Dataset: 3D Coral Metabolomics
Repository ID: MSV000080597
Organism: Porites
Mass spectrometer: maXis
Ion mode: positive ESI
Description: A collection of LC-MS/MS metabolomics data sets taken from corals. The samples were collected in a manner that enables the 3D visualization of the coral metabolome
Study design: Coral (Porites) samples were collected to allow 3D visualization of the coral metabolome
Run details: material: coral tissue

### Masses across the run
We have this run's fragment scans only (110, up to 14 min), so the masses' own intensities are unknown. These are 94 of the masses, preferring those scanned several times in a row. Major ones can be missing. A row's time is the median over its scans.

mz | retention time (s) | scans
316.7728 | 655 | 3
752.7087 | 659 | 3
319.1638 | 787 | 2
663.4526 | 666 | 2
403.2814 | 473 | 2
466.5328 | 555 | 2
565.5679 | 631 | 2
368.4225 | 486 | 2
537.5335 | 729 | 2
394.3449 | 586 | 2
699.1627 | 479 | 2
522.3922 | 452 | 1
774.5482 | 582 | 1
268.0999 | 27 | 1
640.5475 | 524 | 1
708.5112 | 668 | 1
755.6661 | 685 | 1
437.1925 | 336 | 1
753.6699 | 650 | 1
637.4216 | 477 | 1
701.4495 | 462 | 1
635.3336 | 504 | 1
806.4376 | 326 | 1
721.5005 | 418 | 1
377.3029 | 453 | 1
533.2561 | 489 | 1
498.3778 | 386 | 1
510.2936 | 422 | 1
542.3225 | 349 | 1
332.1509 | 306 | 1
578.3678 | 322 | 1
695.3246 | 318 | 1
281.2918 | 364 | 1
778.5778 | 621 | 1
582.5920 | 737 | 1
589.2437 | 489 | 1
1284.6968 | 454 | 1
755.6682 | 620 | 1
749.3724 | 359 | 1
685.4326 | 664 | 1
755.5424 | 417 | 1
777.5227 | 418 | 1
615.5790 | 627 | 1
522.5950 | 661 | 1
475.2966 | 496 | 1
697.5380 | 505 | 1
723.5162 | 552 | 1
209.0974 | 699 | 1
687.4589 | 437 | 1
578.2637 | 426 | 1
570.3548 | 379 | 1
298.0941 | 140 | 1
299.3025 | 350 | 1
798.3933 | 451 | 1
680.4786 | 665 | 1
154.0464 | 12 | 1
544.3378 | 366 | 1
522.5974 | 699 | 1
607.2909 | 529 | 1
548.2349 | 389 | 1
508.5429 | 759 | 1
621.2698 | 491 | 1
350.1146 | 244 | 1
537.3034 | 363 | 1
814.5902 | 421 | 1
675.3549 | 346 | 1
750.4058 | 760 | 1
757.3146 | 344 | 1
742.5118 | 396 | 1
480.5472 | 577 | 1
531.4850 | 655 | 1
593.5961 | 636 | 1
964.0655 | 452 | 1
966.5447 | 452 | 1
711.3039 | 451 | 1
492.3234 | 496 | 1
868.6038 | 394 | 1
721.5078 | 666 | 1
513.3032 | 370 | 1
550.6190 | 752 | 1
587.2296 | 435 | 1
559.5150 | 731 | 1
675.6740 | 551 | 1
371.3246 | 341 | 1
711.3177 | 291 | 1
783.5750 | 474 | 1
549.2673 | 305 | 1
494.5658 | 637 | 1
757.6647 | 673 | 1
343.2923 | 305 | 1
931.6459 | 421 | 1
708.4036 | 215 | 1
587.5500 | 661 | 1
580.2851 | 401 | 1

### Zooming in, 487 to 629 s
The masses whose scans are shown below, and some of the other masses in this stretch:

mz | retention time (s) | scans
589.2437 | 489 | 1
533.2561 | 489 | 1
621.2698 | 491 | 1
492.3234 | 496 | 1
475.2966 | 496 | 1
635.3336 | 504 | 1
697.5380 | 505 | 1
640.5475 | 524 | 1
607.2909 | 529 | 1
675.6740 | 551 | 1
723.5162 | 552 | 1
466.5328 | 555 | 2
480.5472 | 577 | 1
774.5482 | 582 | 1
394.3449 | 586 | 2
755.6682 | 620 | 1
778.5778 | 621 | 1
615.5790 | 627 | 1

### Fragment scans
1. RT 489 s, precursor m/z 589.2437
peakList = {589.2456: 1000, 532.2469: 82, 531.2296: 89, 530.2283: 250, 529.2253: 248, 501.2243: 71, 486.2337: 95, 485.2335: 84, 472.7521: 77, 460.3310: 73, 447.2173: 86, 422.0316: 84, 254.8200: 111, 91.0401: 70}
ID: Losses from the precursor: C2H4O2 to 529.2253. No confident formula. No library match.

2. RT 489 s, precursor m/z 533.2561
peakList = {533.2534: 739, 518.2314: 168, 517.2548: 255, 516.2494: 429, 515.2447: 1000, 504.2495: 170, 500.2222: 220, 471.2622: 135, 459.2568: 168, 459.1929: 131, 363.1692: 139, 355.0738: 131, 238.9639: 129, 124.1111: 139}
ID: Losses from the precursor: H2O to 515.2447, C2H2O3 to 459.2568. No confident formula. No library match.

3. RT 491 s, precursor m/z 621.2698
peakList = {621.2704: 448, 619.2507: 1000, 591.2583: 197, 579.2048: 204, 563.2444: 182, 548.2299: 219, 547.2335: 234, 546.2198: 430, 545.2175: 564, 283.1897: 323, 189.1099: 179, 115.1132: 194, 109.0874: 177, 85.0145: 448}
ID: Losses from the precursor: CH2O to 591.2583. No confident formula. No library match.

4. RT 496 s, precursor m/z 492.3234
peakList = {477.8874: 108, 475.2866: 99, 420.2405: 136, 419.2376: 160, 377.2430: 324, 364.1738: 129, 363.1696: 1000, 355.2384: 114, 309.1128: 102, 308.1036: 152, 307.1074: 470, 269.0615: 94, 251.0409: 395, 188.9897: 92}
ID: Ion formula probably C30H42N3O3+. A better scan would help confirm this. Estimated probability 0.75.

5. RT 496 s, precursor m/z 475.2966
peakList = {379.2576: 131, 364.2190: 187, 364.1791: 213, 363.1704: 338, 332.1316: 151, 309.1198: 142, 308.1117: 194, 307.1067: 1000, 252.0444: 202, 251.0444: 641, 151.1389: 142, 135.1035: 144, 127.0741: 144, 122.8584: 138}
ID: Ion formula probably C28H44O4P+. A better scan would help confirm this.

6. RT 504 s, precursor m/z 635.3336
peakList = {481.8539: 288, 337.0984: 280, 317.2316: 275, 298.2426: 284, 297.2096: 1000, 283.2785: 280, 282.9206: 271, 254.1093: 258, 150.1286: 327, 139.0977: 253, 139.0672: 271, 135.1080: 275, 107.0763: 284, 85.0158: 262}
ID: By mass alone: 150.1286 C10H16N+. No confident formula. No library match.

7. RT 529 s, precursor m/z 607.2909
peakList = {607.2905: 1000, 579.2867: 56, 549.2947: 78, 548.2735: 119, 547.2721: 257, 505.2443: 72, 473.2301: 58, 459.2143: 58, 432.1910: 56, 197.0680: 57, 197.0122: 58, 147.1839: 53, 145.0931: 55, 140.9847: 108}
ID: Losses from the precursor: C2H4O2 to 547.2721. No confident formula. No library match.

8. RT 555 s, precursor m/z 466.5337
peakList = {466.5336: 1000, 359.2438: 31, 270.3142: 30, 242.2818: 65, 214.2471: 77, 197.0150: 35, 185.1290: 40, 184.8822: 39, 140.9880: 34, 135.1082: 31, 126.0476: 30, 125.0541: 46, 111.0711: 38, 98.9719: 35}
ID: Ion formula probably C32H68N+.

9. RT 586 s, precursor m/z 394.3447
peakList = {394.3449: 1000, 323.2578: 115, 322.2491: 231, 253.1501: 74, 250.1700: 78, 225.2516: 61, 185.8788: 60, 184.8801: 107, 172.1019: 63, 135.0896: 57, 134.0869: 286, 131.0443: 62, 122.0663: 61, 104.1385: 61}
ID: Ion formula probably C28H44N+. A better scan would help confirm this.

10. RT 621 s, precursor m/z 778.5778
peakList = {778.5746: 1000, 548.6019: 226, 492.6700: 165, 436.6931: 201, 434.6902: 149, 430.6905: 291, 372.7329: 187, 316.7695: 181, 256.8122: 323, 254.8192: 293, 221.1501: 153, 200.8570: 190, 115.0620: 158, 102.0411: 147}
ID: Ion formula probably C43H81NNaO9+. This ion alone may not settle the call. Much of the strong signal is not assigned to this ion.

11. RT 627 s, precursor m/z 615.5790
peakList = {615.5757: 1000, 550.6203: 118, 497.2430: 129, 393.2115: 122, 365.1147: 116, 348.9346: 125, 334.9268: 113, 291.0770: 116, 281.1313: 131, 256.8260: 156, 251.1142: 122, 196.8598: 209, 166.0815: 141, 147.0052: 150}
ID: Ion formula probably C38H76N2NaO2+. This ion alone may not settle the call. Much of the strong signal is not assigned to this ion.

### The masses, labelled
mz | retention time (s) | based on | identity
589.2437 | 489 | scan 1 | no label
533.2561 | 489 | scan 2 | no label
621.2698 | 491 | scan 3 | no label
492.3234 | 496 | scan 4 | tentatively C30H42N3O3+
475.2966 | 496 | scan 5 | tentatively C28H44O4P+
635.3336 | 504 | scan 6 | no label
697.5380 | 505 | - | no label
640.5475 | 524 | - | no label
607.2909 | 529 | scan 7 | no label
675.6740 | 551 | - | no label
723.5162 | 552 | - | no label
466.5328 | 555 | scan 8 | tentatively C32H68N+
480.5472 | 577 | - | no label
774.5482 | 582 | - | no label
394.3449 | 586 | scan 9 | tentatively C28H44N+
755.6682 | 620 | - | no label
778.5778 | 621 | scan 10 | tentatively C43H81NNaO9+ (the spectrum may be mixed)
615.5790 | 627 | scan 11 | tentatively C38H76N2NaO2+ (the spectrum may be mixed)